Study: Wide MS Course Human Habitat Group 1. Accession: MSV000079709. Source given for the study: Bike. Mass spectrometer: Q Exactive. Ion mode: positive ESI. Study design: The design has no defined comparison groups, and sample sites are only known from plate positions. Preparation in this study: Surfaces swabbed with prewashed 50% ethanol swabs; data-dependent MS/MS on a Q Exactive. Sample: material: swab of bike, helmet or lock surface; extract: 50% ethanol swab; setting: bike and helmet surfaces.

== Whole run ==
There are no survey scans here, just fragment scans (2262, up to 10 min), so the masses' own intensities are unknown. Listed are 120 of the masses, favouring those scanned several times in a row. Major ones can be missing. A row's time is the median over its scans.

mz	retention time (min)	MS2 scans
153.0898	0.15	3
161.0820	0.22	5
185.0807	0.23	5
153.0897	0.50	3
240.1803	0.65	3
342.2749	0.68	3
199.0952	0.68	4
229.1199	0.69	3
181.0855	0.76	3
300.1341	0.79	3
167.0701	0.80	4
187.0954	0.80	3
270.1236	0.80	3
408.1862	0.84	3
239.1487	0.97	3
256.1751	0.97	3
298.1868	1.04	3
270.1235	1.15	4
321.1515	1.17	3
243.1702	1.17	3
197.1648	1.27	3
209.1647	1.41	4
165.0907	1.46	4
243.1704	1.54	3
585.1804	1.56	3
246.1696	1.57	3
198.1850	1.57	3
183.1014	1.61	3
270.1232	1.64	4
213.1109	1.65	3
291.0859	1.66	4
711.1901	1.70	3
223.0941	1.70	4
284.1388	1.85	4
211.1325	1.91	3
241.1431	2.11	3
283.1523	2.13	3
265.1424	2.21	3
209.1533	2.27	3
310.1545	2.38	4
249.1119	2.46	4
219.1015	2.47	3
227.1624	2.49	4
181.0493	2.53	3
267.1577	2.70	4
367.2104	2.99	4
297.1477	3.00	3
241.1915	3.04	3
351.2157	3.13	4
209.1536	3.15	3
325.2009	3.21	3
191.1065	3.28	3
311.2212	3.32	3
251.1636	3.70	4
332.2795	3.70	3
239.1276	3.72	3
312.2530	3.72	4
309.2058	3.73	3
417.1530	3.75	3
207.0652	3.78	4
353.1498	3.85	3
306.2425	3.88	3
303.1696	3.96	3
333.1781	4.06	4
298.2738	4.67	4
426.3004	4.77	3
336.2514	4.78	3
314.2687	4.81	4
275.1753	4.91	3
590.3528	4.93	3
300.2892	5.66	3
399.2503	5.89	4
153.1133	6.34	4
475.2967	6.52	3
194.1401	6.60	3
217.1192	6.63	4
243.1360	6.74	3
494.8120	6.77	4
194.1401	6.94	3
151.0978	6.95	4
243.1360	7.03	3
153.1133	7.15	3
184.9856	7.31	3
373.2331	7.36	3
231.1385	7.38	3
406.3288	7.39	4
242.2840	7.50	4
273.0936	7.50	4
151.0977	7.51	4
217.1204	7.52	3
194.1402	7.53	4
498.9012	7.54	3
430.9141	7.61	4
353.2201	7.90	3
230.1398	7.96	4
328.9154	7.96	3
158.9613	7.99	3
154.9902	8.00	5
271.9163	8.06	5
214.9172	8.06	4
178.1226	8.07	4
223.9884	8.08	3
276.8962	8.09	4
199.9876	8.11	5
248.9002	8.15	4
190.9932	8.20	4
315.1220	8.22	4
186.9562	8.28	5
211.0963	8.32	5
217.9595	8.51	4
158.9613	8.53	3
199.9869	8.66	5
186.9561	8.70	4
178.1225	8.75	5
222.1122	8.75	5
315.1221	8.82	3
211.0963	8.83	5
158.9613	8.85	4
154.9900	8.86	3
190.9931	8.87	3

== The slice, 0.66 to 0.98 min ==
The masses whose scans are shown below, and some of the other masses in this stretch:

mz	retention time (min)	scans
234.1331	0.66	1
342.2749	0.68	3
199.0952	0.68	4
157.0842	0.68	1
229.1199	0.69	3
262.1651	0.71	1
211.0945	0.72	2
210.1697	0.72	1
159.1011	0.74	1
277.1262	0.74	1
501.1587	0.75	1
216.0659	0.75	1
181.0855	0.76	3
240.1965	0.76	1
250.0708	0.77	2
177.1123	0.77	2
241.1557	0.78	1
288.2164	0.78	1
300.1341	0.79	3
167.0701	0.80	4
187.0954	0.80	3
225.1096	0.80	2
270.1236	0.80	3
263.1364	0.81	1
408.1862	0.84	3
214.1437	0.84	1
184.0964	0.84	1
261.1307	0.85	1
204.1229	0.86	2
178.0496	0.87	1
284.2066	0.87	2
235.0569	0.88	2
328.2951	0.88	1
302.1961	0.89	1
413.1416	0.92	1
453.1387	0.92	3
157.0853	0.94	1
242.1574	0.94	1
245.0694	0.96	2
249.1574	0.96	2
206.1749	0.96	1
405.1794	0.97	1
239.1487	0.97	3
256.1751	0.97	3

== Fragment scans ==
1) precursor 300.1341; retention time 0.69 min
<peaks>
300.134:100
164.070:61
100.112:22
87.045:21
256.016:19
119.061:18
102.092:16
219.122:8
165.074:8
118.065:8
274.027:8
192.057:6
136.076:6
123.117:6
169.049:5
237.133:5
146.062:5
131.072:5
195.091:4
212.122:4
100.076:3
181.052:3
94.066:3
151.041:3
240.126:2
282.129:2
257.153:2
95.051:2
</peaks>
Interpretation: Ranked ion formulas (unconfirmed): C16H18N3O3+, score 0.68. If right, neutral C16H17N3O3, [M+H]+. If C16H18N3O3+: assigned product ions: 195.091 C13H11N2+, 164.070 C9H10NO2+, 136.076 C8H10NO+, 119.061 C7H7N2+, 118.065 C8H8N+, 102.092 C5H12NO+, 100.076 C5H10NO+, 87.045 C4H7O2+.

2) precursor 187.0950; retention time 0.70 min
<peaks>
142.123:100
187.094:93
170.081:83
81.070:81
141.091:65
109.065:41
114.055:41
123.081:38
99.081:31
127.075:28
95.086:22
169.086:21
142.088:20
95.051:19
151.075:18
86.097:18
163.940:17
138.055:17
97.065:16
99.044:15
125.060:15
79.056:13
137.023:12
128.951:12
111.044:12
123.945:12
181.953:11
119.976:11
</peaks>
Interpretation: Small ions: 141.091 C8H13O2+, 127.075 C7H11O2+, 125.060 C7H9O2+, 123.081 C8H11O+, 114.055 C5H8NO2+, 111.044 C6H7O2+, 109.065 C7H9O+, 99.081 C6H11O+, 99.044 C5H7O2+, 95.086 C7H11+.

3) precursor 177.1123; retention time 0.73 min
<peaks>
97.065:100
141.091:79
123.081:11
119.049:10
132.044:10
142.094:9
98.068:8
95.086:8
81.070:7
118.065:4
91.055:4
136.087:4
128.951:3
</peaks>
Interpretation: Likely formula C8H16O4 ([M+H]+, ion C8H17O4+).
Candidates for C8H16O4 [M+H]+, with the chance of each:
  18% CC(O)C1(O)CCC(O)OC1C (in silico)
  4% 2,3-Dihydropyrenophorolic acid, CC(O)CCC(O)CCC(=O)O
  78% something else
Peaks:
  141.091 C8H13O2+ (2 H2O lost)
  123.081 C8H11O+ (3 H2O lost)
  97.065 C6H9O+
  95.086 C7H11+
  81.070 C6H9+

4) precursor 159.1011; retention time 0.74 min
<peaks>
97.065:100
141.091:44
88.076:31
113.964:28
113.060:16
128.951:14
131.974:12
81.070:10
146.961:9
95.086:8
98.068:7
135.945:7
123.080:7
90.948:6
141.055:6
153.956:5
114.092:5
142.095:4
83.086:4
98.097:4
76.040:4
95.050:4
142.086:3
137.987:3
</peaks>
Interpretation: Likely formula C8H14O3 ([M+H]+, ion C8H15O3+).
Peaks:
  141.091 C8H13O2+ (H2O lost)
  123.080 C8H11O+ (2 H2O lost)
  113.060 C6H9O2+ (C2H6O lost)
  97.065 C6H9O+ (C2H6O2 lost)
  95.086 C7H11+ (CH2O2 + H2O lost)
  81.070 C6H9+ (C2H6O3 lost)

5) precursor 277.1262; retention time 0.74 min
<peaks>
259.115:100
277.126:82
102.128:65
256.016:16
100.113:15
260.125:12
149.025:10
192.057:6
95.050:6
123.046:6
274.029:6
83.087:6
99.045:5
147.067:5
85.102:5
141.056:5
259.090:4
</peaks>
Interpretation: Tentative composition C10H22NaO7+. This scan alone may not settle the call.

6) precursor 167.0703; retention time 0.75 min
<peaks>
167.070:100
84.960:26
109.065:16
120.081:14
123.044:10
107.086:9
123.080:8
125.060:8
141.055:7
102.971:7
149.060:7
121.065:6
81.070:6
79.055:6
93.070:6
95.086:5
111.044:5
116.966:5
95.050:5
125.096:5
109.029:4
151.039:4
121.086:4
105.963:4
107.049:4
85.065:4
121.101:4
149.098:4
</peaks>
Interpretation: Precursor loses H2O to 149.060, C2H2O to 125.060, CO2 to 123.080, CH2O2 to 121.065. Small ions: 141.055 C7H9O3+, 125.060 C7H9O2+, 123.080 C8H11O+, 123.044 C7H7O2+, 121.065 C8H9O+, 111.044 C6H7O2+, 109.065 C7H9O+, 109.029 C6H5O2+, 107.086 C8H11+, 107.049 C7H7O+, 95.086 C7H11+, 95.050 C6H7O+, 93.070 C7H9+, 85.065 C5H9O+, 81.070 C6H9+, 79.055 C6H7+.

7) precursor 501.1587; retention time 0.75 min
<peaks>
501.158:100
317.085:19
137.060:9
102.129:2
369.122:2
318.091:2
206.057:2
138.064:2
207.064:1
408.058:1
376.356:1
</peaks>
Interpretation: Tentatively COc1cc(OC)c(OC2OC(COC3OCC(O)(CO)C3O)C(O)C(O)C2O)c(OC)c1 or a related isomer (C20H30O13, [M+Na]+). Class: Organooxygen compounds.
Peaks:
  501.158 C20H30NaO13+ (precursor)
  317.085 C11H18NaO9+
  137.060 C8H9O2+

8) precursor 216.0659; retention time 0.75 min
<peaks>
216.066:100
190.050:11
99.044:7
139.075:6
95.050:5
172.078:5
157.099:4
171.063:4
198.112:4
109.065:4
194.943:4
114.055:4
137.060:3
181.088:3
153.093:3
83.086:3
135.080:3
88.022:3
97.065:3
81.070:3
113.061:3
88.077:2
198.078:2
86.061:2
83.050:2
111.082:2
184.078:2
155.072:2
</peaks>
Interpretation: Small ions: 95.050 C6H7O+.

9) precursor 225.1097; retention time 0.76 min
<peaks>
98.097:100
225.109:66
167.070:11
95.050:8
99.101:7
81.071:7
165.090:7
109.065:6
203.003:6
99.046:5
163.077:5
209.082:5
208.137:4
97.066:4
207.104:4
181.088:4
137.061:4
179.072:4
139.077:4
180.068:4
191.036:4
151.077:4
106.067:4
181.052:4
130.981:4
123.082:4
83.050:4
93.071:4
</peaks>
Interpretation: Tentative composition C10H18NaO4+. This scan alone may not settle the call.

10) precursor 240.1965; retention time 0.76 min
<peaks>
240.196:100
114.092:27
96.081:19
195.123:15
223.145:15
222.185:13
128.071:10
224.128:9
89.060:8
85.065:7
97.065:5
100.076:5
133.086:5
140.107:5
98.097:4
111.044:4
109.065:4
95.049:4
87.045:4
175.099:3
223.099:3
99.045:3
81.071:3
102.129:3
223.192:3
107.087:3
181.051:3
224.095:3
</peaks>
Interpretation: Small ions: 140.107 C8H14NO+, 128.071 C6H10NO2+, 114.092 C6H12NO+, 111.044 C6H7O2+, 109.065 C7H9O+, 100.076 C5H10NO+, 98.097 C6H12N+, 97.065 C6H9O+, 96.081 C6H10N+, 95.049 C6H7O+, 89.060 C4H9O2+, 87.045 C4H7O2+, 85.065 C5H9O+. Possible markers: 89.060 (polyethylene glycol unit).

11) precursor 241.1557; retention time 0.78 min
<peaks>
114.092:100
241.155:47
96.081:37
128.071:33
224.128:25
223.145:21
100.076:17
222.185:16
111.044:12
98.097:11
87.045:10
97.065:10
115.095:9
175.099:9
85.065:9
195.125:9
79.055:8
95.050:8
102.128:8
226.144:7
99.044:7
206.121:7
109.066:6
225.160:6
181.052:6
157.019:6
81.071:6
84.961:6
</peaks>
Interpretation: Likely formula C12H20N2O3 ([M+H]+, ion C12H21N2O3+).
Peaks:
  241.155 C12H21N2O3+ (precursor)
  224.128 C12H18NO3+ (NH3 lost)
  223.145 C12H19N2O2+ (H2O lost)
  128.071 C6H10NO2+
  114.092 C6H12NO+
  111.044 C6H7O2+
  102.128 C6H16N+
  100.076 C5H10NO+
  99.044 C5H7O2+
  98.097 C6H12N+
  97.065 C6H9O+
  96.081 C6H10N+
  95.050 C6H7O+
  87.045 C4H7O2+
  85.065 C5H9O+
  79.055 C6H7+

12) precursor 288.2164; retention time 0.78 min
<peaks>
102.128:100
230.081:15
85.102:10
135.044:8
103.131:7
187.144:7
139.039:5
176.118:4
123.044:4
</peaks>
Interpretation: Tentative composition C15H30NO4+.
Peaks:
  139.039 C7H7O3+
  135.044 C8H7O2+
  102.128 C6H16N+
  85.102 C6H13+

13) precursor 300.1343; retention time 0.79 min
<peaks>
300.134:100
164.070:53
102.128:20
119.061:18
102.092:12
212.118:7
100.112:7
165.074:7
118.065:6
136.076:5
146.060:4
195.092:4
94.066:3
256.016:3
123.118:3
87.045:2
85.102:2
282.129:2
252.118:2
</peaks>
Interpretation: Ranked ion formulas (unconfirmed): C16H18N3O3+, score 0.74. If right, neutral C16H17N3O3, [M+H]+. If C16H18N3O3+: peaks explained: 212.118 C13H14N3+, 195.092 C13H11N2+, 164.070 C9H10NO2+, 146.060 C9H8NO+, 136.076 C8H10NO+, 119.061 C7H7N2+, 118.065 C8H8N+, 102.092 C5H12NO+, 94.066 C6H8N+, 87.045 C4H7O2+.

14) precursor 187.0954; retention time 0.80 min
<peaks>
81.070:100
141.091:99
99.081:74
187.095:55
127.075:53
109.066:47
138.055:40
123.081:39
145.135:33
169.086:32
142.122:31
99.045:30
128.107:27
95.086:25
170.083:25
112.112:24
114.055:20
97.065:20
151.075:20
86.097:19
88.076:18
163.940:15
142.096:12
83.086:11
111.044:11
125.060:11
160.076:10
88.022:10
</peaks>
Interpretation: Precursor loses H2O to 169.086, CH2O2 to 141.091, C2H4O2 to 127.075, CH2O2 + H2O to 123.081. Small ions: 141.091 C8H13O2+, 127.075 C7H11O2+, 125.060 C7H9O2+, 123.081 C8H11O+, 114.055 C5H8NO2+, 111.044 C6H7O2+, 99.081 C6H11O+, 99.045 C5H7O2+, 97.065 C6H9O+, 95.086 C7H11+, 83.086 C6H11+, 81.070 C6H9+.

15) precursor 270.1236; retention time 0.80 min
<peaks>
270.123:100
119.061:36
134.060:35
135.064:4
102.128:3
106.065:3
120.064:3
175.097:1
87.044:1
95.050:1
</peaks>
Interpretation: Likely formula C15H15N3O2 ([M+H]+, ion C15H16N3O2+).
Peaks:
  270.123 C15H16N3O2+ (precursor)
  134.060 C8H8NO+
  119.061 C7H7N2+
  106.065 C7H8N+

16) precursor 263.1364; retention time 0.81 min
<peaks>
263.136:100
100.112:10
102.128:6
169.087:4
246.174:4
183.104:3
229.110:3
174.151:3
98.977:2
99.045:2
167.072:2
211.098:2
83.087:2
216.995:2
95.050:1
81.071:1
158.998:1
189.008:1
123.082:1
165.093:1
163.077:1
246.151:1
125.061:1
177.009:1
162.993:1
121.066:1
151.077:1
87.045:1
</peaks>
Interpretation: Tentative composition C12H20N2NaO3+. Another ion of the same compound would help confirm this.

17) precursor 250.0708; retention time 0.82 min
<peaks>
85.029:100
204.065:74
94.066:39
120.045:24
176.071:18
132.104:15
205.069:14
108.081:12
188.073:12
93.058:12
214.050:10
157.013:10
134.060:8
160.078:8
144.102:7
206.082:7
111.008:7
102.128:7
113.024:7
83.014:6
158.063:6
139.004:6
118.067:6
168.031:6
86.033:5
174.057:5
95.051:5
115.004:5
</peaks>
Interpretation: Likely formula C12H11NO5 ([M+H]+, ion C12H12NO5+).
Peaks:
  214.050 C12H8NO3+ (2 H2O lost)
  206.082 C11H12NO3+ (CO2 lost)
  204.065 C11H10NO3+ (CH2O2 lost)
  176.071 C10H10NO2+ (C2H2O3 lost)
  157.013 C6H5O5+ (C6H7N lost)
  134.060 C8H8NO+
  120.045 C7H6NO+
  113.024 C5H5O3+
  111.008 C5H3O3+
  94.066 C6H8N+
  93.058 C6H7N+•
  85.029 C4H5O2+

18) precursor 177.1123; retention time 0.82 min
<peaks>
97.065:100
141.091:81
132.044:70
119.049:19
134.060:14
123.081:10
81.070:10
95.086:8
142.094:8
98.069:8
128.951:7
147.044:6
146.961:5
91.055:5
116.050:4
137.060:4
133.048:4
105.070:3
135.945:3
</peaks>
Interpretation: Likely formula C8H16O4 ([M+H]+, ion C8H17O4+).
Candidates for C8H16O4 [M+H]+, with the chance of each:
  18% CC(O)C1(O)CCC(O)OC1C (in silico)
  4% 2,3-Dihydropyrenophorolic acid, CC(O)CCC(O)CCC(=O)O
  78% something else
Peaks:
  141.091 C8H13O2+ (2 H2O lost)
  123.081 C8H11O+ (3 H2O lost)
  97.065 C6H9O+
  95.086 C7H11+
  91.055 C7H7+
  81.070 C6H9+

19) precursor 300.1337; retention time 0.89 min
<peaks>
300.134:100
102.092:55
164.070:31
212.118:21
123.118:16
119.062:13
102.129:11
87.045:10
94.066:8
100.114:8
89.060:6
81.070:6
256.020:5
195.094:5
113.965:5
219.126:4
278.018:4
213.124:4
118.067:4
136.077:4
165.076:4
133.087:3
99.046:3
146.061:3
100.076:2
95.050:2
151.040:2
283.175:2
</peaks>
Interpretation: Ranked ion formulas (unconfirmed): C16H18N3O3+, score 0.56. If right, neutral C16H17N3O3, [M+H]+. If C16H18N3O3+: assigned ions: 212.118 C13H14N3+, 164.070 C9H10NO2+, 146.061 C9H8NO+, 102.092 C5H12NO+, 94.066 C6H8N+, 87.045 C4H7O2+, 81.070 C6H9+.

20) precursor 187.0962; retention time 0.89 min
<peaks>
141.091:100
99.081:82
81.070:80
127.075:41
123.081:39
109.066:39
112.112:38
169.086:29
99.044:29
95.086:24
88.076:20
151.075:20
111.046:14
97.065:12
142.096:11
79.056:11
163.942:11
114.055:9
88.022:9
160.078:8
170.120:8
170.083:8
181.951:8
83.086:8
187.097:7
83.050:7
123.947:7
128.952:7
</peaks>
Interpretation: Likely formula C9H14O4 ([M+H]+, ion C9H15O4+).
Peaks:
  187.097 C9H15O4+ (precursor)
  169.086 C9H13O3+ (H2O lost)
  151.075 C9H11O2+ (2 H2O lost)
  141.091 C8H13O2+ (CH2O2 lost)
  127.075 C7H11O2+ (C2H4O2 lost)
  123.081 C8H11O+ (CH2O2 + H2O lost)
  99.081 C6H11O+ (C3H4O3 lost)
  99.044 C5H7O2+ (C4H8O2 lost)
  97.065 C6H9O+ (C3H6O3 lost)
  95.086 C7H11+ (C2H4O4 lost)
  83.086 C6H11+
  81.070 C6H9+

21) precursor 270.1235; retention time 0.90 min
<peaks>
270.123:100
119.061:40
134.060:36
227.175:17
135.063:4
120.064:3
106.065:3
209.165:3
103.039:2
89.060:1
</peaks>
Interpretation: Likely formula C15H15N3O2 ([M+H]+, ion C15H16N3O2+).
Peaks:
  270.123 C15H16N3O2+ (precursor)
  134.060 C8H8NO+
  119.061 C7H7N2+
  106.065 C7H8N+

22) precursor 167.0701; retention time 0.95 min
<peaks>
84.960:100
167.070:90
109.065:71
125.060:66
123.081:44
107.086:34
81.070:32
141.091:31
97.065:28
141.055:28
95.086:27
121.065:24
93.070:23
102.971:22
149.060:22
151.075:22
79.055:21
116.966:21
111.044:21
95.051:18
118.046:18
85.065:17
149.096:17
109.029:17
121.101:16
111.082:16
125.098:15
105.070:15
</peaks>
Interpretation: Ion formula C9H11O3+; adduct and structure open. Possibly formed in the source.
Peaks:
  167.070 C9H11O3+ (precursor)
  149.060 C9H9O2+ (H2O lost)
  141.055 C7H9O3+ (C2H2 lost)
  125.060 C7H9O2+ (C2H2O lost)
  123.081 C8H11O+ (CO2 lost)
  121.065 C8H9O+ (CH2O2 lost)
  111.044 C6H7O2+ (C3H4O lost)
  109.065 C7H9O+ (C2H2O2 lost)
  109.029 C6H5O2+ (C3H6O lost)
  105.070 C8H9+ (CH2O3 lost)
  97.065 C6H9O+ (C3H2O2 lost)
  95.086 C7H11+ (C2O3 lost)
  93.070 C7H9+ (C2H2O3 lost)
  85.065 C5H9O+ (C4H2O2 lost)
  81.070 C6H9+ (C3H2O3 lost)
  79.055 C6H7+ (C3H4O3 lost)

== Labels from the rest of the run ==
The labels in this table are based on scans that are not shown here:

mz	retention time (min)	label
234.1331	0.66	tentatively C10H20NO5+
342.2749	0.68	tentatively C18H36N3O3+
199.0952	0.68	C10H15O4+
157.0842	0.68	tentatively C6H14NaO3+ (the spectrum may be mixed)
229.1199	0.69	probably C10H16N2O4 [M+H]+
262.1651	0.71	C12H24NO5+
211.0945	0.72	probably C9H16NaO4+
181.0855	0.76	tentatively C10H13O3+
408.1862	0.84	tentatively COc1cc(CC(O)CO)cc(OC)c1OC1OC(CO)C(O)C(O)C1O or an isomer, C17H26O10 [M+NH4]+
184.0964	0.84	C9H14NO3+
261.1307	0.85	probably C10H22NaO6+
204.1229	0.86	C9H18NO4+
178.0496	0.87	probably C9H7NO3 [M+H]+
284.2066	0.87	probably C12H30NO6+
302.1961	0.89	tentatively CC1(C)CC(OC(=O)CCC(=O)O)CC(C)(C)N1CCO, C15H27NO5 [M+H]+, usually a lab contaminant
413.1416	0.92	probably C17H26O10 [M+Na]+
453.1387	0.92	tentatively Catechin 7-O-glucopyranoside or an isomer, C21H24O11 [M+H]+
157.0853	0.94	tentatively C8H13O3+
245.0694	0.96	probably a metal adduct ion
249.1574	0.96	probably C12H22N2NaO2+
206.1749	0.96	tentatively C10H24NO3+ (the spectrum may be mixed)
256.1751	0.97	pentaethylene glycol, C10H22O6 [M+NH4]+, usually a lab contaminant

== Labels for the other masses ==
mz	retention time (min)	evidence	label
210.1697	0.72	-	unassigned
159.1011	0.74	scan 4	probably C8H14O3 [M+H]+
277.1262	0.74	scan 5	tentatively C10H22NaO7+
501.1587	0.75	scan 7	tentatively COc1cc(OC)c(OC2OC(COC3OCC(O)(CO)C3O)C(O)C(O)C2O)c(OC)c1 or an isomer, C20H30O13 [M+Na]+
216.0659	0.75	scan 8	unassigned
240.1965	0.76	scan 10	unassigned
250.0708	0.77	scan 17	probably C12H11NO5 [M+H]+
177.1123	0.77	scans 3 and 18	probably C8H16O4 [M+H]+
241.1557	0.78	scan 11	probably C12H20N2O3 [M+H]+
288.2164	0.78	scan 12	tentatively C15H30NO4+
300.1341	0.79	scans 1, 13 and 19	unassigned
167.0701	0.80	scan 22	C9H11O3+
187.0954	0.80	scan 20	probably C9H14O4 [M+H]+
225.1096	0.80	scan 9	tentatively C10H18NaO4+
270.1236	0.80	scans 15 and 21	probably C15H15N3O2 [M+H]+
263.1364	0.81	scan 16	tentatively C12H20N2NaO3+
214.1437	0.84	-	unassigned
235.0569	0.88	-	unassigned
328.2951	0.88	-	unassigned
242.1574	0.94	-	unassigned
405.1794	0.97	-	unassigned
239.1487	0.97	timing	probably [M+H]+ of the molecule that gives 256.1751 (pentaethylene glycol), usually a lab contaminant

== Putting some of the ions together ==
- At 0.97 min, 2 masses probably come from one molecule, pentaethylene glycol (C10H22O6), usually a lab contaminant: 256.1751 [M+NH4]+ and 239.1487 [M+H]+.